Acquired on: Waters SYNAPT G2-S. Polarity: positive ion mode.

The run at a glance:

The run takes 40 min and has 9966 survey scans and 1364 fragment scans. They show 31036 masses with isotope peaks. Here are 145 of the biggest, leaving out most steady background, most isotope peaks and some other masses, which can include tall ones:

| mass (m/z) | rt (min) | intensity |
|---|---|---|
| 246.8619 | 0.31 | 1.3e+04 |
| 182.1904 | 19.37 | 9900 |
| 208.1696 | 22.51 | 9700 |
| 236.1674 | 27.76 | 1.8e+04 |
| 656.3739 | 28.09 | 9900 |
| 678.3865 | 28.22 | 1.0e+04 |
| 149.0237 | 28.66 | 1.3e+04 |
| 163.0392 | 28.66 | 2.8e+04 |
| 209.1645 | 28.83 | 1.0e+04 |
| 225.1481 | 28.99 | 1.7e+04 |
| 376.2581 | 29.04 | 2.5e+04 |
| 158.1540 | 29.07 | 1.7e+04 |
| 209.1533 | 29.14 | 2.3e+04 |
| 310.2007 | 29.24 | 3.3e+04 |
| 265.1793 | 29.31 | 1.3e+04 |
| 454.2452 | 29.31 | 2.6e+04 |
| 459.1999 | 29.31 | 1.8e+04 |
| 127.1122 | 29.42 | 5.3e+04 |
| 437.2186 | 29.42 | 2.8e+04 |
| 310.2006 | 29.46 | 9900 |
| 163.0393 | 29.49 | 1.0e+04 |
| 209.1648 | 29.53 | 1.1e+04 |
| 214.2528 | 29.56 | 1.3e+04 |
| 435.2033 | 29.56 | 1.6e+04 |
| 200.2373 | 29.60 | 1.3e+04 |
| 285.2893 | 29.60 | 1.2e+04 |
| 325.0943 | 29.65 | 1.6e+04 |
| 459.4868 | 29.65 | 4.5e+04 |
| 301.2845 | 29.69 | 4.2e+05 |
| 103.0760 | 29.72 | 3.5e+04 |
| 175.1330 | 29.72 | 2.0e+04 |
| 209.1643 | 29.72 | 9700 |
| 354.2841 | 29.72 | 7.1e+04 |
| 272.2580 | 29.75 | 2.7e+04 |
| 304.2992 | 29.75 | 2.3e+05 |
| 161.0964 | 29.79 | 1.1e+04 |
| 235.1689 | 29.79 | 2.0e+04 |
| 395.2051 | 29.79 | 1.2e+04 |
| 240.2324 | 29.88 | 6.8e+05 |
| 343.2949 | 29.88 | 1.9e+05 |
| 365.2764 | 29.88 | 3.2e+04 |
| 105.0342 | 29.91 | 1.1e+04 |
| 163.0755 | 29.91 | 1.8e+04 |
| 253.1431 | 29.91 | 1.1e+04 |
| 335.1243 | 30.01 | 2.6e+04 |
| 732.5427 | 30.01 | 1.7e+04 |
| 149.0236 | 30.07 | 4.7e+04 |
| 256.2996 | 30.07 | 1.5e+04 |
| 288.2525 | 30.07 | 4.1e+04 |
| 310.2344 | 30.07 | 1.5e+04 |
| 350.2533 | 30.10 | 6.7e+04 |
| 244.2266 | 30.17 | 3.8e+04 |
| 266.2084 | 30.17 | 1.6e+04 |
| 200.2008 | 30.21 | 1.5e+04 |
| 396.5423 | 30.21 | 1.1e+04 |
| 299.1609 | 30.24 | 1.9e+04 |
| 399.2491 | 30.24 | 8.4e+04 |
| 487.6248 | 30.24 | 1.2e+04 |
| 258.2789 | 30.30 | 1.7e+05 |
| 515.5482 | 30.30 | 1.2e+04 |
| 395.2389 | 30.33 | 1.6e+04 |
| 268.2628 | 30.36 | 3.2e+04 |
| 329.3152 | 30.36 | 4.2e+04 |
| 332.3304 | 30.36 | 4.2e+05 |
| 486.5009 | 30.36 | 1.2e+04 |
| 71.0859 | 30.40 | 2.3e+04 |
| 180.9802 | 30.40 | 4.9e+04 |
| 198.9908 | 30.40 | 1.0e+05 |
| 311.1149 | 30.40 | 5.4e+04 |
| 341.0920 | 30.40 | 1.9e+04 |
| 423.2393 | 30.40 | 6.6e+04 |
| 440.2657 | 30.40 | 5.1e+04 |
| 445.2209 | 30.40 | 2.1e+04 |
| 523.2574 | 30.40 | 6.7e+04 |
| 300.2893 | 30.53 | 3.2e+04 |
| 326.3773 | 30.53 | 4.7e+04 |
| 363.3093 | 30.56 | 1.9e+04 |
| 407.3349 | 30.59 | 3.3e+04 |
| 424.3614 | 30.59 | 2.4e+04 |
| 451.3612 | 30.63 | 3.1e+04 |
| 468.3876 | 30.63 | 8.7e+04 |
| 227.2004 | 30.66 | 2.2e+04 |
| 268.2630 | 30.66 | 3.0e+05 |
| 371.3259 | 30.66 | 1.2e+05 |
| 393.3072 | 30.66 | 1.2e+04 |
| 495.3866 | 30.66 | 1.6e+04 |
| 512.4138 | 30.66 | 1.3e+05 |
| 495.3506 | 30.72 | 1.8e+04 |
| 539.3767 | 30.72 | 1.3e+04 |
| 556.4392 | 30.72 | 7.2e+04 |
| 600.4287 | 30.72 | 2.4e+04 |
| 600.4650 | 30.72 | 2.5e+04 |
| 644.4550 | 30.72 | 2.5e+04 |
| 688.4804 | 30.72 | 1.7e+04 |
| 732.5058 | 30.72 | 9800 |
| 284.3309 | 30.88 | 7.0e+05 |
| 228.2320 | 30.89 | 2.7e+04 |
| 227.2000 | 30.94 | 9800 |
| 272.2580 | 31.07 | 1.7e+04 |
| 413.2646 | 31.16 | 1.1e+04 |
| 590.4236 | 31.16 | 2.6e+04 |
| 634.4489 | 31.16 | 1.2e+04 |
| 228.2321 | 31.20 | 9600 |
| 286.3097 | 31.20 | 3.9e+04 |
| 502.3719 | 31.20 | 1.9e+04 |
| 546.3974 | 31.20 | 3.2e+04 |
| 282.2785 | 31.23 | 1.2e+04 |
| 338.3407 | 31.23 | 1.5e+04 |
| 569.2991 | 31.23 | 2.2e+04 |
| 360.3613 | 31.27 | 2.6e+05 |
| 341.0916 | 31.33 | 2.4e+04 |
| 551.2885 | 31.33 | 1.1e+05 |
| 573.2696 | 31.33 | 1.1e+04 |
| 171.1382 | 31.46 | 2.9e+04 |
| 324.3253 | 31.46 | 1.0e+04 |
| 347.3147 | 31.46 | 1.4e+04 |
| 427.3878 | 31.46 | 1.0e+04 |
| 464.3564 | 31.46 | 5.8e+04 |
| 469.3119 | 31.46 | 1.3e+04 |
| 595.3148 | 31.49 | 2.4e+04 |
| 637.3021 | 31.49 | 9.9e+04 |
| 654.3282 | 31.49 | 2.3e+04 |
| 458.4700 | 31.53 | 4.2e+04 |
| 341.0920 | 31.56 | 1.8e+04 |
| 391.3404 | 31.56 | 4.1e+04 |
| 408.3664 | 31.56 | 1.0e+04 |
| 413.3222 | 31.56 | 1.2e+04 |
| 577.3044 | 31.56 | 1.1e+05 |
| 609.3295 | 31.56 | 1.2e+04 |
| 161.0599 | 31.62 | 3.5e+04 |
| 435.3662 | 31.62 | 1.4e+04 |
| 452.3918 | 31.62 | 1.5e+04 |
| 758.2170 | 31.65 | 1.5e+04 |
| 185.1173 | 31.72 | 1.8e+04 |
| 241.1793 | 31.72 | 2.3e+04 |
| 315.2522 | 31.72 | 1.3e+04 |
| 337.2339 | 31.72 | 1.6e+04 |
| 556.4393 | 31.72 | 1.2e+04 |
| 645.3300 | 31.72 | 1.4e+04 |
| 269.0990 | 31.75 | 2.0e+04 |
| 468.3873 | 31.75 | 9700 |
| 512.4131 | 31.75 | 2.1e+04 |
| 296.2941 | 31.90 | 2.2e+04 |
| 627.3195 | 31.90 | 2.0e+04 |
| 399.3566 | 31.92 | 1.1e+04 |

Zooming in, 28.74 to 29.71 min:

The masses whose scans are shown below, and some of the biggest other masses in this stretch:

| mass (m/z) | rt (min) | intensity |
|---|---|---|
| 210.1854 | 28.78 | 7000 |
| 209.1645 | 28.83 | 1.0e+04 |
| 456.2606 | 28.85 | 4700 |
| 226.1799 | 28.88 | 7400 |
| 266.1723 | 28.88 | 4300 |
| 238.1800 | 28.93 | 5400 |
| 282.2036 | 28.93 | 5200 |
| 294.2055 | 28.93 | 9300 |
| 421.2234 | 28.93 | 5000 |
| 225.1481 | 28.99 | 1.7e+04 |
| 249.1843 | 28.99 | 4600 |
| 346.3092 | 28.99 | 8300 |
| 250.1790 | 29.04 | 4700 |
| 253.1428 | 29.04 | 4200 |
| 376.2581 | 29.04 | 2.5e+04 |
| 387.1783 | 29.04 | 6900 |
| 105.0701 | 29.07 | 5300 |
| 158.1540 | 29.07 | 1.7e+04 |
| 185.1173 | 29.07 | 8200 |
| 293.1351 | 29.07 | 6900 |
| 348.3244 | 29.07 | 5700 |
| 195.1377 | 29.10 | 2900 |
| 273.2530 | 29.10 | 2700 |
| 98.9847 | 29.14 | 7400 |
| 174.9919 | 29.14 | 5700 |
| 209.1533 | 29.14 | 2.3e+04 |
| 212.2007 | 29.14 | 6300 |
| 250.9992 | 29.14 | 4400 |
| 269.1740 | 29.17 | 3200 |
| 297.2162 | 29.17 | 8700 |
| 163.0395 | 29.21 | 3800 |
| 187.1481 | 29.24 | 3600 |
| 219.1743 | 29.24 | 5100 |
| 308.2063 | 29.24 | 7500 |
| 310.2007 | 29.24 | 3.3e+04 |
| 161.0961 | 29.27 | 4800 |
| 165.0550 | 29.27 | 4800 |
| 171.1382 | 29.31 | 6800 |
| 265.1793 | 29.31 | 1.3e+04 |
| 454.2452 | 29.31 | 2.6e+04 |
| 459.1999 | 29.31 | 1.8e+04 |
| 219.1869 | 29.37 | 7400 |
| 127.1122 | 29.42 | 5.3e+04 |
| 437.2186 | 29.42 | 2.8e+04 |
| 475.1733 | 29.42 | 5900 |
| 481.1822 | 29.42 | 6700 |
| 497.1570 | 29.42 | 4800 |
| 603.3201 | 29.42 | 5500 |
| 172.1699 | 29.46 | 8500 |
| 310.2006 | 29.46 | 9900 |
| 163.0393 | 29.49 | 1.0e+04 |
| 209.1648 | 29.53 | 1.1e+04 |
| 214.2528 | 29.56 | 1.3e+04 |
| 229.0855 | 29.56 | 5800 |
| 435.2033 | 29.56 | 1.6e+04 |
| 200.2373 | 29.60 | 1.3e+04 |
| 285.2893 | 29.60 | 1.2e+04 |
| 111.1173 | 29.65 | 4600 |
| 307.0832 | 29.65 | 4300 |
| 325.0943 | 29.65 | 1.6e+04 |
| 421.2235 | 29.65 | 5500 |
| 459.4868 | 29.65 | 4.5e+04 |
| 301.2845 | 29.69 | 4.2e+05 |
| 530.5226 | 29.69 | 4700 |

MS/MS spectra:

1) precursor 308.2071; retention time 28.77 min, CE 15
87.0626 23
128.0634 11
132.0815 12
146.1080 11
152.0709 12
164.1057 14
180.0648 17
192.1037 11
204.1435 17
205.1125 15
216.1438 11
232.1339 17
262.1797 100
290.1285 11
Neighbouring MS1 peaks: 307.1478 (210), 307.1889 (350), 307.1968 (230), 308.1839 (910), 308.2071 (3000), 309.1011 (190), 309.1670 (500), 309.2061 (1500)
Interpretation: No confident match or formula.

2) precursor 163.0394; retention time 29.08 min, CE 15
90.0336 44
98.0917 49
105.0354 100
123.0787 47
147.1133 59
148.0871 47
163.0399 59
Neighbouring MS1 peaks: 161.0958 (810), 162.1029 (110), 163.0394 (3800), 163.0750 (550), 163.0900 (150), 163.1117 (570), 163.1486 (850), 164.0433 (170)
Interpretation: Best ion formula, uncertain: C9H7O3+. A better scan would help confirm this. Some main peaks are unassigned, so the spectrum may be mixed.

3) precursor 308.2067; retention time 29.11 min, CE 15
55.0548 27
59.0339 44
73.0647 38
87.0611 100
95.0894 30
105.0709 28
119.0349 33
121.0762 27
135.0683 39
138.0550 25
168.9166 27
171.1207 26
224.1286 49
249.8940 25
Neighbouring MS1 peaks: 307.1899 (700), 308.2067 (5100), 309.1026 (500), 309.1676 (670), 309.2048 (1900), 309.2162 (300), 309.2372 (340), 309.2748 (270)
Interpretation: Small ions: 55.0548 C4H7+.

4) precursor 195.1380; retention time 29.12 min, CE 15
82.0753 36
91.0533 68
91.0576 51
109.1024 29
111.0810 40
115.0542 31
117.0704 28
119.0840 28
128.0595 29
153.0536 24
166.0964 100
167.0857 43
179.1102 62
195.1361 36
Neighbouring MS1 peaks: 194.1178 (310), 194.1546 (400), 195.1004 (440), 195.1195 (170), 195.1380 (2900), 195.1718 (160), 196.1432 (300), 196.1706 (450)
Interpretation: Best ion formula, uncertain: C12H19O2+.

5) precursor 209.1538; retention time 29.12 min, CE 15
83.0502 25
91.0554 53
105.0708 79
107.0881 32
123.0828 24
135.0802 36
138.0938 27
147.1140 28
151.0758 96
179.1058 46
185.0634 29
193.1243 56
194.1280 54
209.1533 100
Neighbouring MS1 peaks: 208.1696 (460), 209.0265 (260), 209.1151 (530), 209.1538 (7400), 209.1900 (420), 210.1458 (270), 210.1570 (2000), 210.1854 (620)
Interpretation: Best ion formula, uncertain: C13H21O2+.
Fragment ions: 83.0502 C5H7O+ loss of C8H14O | 91.0554 C7H7+ loss of C6H14O2 | 105.0708 C8H9+ loss of C5H12O2 | 135.0802 C9H11O+ loss of C4H10O | 151.0758 C9H11O2+ loss of C4H10 | 179.1058 C11H15O2+ loss of C2H6 | 209.1533 precursor

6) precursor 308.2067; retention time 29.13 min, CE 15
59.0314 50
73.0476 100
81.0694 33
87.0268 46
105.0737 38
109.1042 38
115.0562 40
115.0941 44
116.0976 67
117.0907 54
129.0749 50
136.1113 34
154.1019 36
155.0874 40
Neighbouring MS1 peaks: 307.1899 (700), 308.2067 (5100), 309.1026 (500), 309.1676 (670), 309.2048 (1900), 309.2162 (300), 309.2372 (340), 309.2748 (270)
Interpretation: Unassigned.

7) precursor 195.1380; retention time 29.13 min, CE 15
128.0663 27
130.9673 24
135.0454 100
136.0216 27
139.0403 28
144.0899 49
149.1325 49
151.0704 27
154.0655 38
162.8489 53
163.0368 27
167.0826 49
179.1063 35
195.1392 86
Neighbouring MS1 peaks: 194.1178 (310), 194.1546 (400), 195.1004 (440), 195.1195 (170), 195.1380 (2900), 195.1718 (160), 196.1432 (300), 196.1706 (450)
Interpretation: Mass differences fit CH2O2 to 149.1325. Small ions: 149.1325 C11H17+.

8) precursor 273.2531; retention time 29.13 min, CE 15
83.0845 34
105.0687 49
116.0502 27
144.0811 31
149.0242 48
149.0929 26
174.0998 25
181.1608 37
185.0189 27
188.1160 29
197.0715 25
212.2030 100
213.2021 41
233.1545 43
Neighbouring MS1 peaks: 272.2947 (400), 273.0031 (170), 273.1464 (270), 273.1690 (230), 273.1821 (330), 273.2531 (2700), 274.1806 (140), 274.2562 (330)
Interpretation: Small ions: 83.0845 C6H11+.

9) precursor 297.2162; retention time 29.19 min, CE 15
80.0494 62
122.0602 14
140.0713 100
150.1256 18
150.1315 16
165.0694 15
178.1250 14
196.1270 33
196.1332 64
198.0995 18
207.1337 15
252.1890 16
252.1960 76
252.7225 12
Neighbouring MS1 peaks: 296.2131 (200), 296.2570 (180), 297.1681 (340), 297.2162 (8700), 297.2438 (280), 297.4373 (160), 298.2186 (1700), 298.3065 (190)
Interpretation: Tentative formulas, best first: C16H29N2O3+ 0.53. Top candidate: [M+H]+ of C16H28N2O3. Under C16H29N2O3+: assigned ions: 252.1960 C15H26NO2+, 196.1332 C11H18NO2+, 150.1256 C10H16N+, 140.0713 C7H10NO2+, 122.0602 C7H8NO+, 80.0494 C5H6N+. Mass differences fit CH3NO to 252.1960.

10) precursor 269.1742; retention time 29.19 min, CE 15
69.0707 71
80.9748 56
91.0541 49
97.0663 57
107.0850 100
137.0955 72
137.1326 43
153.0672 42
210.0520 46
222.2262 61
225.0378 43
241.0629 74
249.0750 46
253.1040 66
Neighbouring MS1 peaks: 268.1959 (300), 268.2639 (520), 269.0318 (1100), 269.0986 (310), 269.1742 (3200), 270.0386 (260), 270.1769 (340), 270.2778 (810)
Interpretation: Best ion formula, uncertain: C15H25O4+. Some main peaks are unassigned, so the spectrum may be mixed. The spectrum may be mixed.

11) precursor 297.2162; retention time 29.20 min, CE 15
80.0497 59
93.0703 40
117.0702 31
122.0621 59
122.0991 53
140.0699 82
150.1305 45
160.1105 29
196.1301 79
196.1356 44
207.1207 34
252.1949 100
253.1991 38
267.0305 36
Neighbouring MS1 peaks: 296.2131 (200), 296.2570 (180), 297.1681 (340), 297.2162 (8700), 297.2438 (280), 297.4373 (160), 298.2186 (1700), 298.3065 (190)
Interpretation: Tentative formulas, best first: C16H29N2O3+ 0.32. Mass differences fit CH3NO to 252.1949. Small ions: 93.0703 C7H9+, 80.0497 C5H6N+.

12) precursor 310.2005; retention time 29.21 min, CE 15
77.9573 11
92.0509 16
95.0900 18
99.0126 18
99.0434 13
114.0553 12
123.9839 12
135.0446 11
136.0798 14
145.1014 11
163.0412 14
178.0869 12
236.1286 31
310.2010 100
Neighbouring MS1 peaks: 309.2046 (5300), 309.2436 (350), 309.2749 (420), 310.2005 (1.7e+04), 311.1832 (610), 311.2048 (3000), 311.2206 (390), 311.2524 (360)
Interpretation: Best ion formula, uncertain: C17H28NO4+.

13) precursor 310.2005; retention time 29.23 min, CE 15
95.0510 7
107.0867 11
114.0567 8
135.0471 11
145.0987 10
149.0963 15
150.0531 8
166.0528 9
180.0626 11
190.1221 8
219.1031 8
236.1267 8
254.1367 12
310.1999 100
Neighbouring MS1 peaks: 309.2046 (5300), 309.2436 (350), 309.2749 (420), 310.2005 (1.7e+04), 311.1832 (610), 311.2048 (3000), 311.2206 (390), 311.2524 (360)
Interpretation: Best ion formula, uncertain: C17H28NO4+.

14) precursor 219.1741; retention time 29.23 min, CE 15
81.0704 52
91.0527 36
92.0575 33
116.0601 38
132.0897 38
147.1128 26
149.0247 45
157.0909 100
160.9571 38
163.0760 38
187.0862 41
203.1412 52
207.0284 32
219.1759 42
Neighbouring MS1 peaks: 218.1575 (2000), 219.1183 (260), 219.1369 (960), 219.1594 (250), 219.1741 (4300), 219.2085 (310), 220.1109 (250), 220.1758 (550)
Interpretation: Best ion formula, uncertain: C15H23O+. Some main peaks are unassigned, so the spectrum may be mixed.

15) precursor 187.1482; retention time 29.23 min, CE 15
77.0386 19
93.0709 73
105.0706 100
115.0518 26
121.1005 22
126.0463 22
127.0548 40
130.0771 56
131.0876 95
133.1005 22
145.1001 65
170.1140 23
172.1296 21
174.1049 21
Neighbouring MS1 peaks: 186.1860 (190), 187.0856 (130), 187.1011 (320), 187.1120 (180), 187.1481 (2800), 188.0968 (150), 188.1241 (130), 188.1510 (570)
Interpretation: Best ion formula, uncertain: C14H19+.
Fragment ions: 77.0386 C6H5+ loss of C8H14 | 93.0709 C7H9+ loss of C7H10 | 105.0706 C8H9+ loss of C6H10 | 121.1005 C9H13+ loss of C5H6 | 133.1005 C10H13+ loss of C4H6 | 145.1001 C11H13+ loss of C3H6

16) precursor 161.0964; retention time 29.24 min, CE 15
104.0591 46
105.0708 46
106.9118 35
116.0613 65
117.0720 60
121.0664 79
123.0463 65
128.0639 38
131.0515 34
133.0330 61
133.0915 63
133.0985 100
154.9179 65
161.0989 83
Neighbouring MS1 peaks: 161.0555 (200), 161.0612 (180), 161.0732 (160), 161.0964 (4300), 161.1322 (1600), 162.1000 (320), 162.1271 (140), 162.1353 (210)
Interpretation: No annotation.

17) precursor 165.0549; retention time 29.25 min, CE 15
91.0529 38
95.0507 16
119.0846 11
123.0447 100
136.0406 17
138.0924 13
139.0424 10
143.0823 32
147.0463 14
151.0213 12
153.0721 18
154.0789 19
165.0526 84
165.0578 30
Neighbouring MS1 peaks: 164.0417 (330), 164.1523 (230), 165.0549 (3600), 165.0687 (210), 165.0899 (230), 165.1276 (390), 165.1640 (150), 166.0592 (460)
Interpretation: Best ion formula, uncertain: C9H9O3+.
Fragment ions: 91.0529 C7H7+ loss of C2H2O3 | 95.0507 C6H7O+ loss of C3H2O2 | 123.0447 C7H7O2+ loss of C2H2O | 165.0526 precursor

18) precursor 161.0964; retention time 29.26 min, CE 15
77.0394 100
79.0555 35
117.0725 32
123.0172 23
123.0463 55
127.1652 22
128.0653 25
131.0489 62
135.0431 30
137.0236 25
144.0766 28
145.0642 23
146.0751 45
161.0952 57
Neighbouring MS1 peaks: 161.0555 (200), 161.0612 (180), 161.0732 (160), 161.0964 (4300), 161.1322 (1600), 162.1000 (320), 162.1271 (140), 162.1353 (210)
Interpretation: Best ion formula, uncertain: C11H13O+. A better scan would help confirm this.

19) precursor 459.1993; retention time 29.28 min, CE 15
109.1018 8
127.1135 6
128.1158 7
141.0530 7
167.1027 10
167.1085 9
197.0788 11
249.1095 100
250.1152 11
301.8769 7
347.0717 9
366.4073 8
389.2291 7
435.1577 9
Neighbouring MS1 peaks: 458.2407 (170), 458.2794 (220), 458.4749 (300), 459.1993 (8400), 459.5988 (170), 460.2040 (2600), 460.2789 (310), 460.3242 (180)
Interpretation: Small ions: 128.1158 C6H14N3+, 109.1018 C8H13+.

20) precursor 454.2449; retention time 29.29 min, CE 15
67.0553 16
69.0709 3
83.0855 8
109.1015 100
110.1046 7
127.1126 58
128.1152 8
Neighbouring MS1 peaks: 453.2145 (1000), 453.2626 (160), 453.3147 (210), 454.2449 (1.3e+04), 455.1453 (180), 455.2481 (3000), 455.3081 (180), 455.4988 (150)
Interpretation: Tentative formulas, best first: C20H40NO8S+ 0.26. Small ions: 109.1015 C8H13+, 83.0855 C6H11+, 67.0553 C5H7+.

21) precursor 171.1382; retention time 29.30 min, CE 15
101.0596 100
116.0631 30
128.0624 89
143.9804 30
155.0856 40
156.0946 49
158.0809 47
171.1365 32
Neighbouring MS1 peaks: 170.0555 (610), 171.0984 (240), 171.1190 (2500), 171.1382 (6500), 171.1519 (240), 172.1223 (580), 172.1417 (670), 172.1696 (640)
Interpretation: Best ion formula, uncertain: C10H19O2+. Some main peaks are unassigned, so the spectrum may be mixed.

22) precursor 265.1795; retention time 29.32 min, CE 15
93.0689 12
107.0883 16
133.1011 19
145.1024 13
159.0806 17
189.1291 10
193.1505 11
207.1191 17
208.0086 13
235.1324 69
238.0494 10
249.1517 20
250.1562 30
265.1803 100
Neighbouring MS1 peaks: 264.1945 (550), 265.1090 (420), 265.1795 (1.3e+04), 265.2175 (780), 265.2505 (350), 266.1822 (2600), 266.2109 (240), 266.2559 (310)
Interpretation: Best ion formula, uncertain: C16H25O3+.

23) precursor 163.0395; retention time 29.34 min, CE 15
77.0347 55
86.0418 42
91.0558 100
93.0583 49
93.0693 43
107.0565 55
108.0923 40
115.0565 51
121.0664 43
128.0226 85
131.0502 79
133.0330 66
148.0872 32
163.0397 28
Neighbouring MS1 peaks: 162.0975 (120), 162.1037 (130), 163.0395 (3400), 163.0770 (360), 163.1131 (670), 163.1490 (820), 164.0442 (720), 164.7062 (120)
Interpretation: Best ion formula, uncertain: C9H7O3+. A better scan would help confirm this. Some main peaks are unassigned, so the spectrum may be mixed.

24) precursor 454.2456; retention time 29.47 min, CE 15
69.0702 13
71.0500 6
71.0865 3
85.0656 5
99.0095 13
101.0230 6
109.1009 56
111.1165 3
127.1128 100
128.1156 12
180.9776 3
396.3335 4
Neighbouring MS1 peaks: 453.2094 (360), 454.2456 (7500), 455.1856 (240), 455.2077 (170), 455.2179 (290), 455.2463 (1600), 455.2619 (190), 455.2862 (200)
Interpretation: Small ions: 127.1128 C8H15O+, 69.0702 C5H9+.

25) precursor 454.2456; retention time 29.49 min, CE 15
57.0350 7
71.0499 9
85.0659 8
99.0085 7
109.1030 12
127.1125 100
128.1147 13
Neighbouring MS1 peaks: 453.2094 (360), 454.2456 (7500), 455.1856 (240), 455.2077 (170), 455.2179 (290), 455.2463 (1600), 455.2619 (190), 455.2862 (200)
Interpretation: Tentative formulas, best first: C20H40NO8S+ 0.14. Small ions: 99.0085 C4H3O3+, 57.0350 C3H5O+.

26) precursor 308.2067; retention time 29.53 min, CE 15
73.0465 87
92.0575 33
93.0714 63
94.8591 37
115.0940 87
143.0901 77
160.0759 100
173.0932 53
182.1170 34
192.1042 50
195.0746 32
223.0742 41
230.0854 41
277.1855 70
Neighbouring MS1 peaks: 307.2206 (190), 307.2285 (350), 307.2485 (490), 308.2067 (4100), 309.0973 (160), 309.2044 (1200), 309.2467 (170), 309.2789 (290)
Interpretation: Small ions: 93.0714 C7H9+.

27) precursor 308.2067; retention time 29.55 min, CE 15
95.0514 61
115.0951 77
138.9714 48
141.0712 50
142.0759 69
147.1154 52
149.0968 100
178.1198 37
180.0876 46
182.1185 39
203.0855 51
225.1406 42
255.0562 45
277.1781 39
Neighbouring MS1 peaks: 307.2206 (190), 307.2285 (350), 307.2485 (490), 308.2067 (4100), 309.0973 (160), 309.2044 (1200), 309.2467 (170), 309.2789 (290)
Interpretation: Unknown.

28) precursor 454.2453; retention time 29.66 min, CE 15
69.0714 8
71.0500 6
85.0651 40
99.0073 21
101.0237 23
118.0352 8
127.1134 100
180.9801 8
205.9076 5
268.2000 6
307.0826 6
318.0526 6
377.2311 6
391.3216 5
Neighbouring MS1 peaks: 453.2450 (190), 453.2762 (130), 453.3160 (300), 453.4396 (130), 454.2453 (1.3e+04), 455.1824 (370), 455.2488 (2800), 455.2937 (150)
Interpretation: Small ions: 69.0714 C5H9+.

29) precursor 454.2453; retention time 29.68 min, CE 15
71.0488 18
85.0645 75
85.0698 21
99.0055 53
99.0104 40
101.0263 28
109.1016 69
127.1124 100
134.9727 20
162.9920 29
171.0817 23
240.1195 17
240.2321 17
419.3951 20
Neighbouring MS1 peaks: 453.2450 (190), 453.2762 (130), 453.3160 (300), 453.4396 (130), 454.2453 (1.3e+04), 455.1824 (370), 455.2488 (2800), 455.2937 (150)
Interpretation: Tentative formulas, best first: C20H42NO6P2+ 0.16. Small ions: 109.1016 C8H13+.

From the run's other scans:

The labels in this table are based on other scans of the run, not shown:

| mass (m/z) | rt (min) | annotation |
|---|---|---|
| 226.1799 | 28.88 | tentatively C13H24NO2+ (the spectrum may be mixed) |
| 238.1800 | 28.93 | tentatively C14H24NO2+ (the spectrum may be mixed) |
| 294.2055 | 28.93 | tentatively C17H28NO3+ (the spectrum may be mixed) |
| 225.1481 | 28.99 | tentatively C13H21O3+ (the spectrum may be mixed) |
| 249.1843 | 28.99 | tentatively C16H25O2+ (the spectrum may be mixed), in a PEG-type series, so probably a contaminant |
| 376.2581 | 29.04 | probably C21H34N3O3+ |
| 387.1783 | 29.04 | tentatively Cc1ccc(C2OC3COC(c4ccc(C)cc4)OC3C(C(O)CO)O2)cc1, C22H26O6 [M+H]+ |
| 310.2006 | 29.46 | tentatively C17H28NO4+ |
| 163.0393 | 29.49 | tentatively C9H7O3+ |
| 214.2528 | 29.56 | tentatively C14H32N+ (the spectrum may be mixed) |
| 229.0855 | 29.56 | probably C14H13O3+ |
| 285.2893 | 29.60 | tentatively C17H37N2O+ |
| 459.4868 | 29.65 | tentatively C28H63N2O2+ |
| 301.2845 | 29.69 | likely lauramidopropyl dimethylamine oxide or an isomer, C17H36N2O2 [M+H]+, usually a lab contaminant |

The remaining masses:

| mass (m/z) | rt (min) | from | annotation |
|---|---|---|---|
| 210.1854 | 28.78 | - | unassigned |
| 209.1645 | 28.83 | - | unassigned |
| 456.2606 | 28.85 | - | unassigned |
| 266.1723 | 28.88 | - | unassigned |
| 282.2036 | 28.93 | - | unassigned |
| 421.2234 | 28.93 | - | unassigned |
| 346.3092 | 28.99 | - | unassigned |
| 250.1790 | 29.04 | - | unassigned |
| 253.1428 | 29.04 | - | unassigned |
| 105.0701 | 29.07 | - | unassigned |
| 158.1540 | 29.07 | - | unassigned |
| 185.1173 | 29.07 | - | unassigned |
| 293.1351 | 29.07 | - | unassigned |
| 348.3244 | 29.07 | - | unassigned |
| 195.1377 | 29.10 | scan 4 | tentatively C12H19O2+ |
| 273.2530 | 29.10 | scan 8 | unassigned |
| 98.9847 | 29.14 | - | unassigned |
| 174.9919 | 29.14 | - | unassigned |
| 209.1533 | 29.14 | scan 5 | tentatively C13H21O2+ |
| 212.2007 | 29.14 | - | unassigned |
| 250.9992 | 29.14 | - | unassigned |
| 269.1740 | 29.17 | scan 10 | tentatively C15H25O4+ (the spectrum may be mixed) |
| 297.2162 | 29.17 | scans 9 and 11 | unassigned |
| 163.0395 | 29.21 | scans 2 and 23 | tentatively C9H7O3+ (the spectrum may be mixed) |
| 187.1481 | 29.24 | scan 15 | tentatively C14H19+ |
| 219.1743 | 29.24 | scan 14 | tentatively C15H23O+ (the spectrum may be mixed) |
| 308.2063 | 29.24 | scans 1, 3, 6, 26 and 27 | unassigned |
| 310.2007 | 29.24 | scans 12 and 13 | tentatively C17H28NO4+ |
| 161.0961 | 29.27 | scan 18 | tentatively C11H13O+ |
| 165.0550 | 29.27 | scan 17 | tentatively C9H9O3+ |
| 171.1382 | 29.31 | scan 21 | tentatively C10H19O2+ (the spectrum may be mixed) |
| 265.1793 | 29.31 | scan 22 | tentatively C16H25O3+ |
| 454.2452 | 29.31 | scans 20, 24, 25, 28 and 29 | unassigned |
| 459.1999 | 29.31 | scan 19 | unassigned |
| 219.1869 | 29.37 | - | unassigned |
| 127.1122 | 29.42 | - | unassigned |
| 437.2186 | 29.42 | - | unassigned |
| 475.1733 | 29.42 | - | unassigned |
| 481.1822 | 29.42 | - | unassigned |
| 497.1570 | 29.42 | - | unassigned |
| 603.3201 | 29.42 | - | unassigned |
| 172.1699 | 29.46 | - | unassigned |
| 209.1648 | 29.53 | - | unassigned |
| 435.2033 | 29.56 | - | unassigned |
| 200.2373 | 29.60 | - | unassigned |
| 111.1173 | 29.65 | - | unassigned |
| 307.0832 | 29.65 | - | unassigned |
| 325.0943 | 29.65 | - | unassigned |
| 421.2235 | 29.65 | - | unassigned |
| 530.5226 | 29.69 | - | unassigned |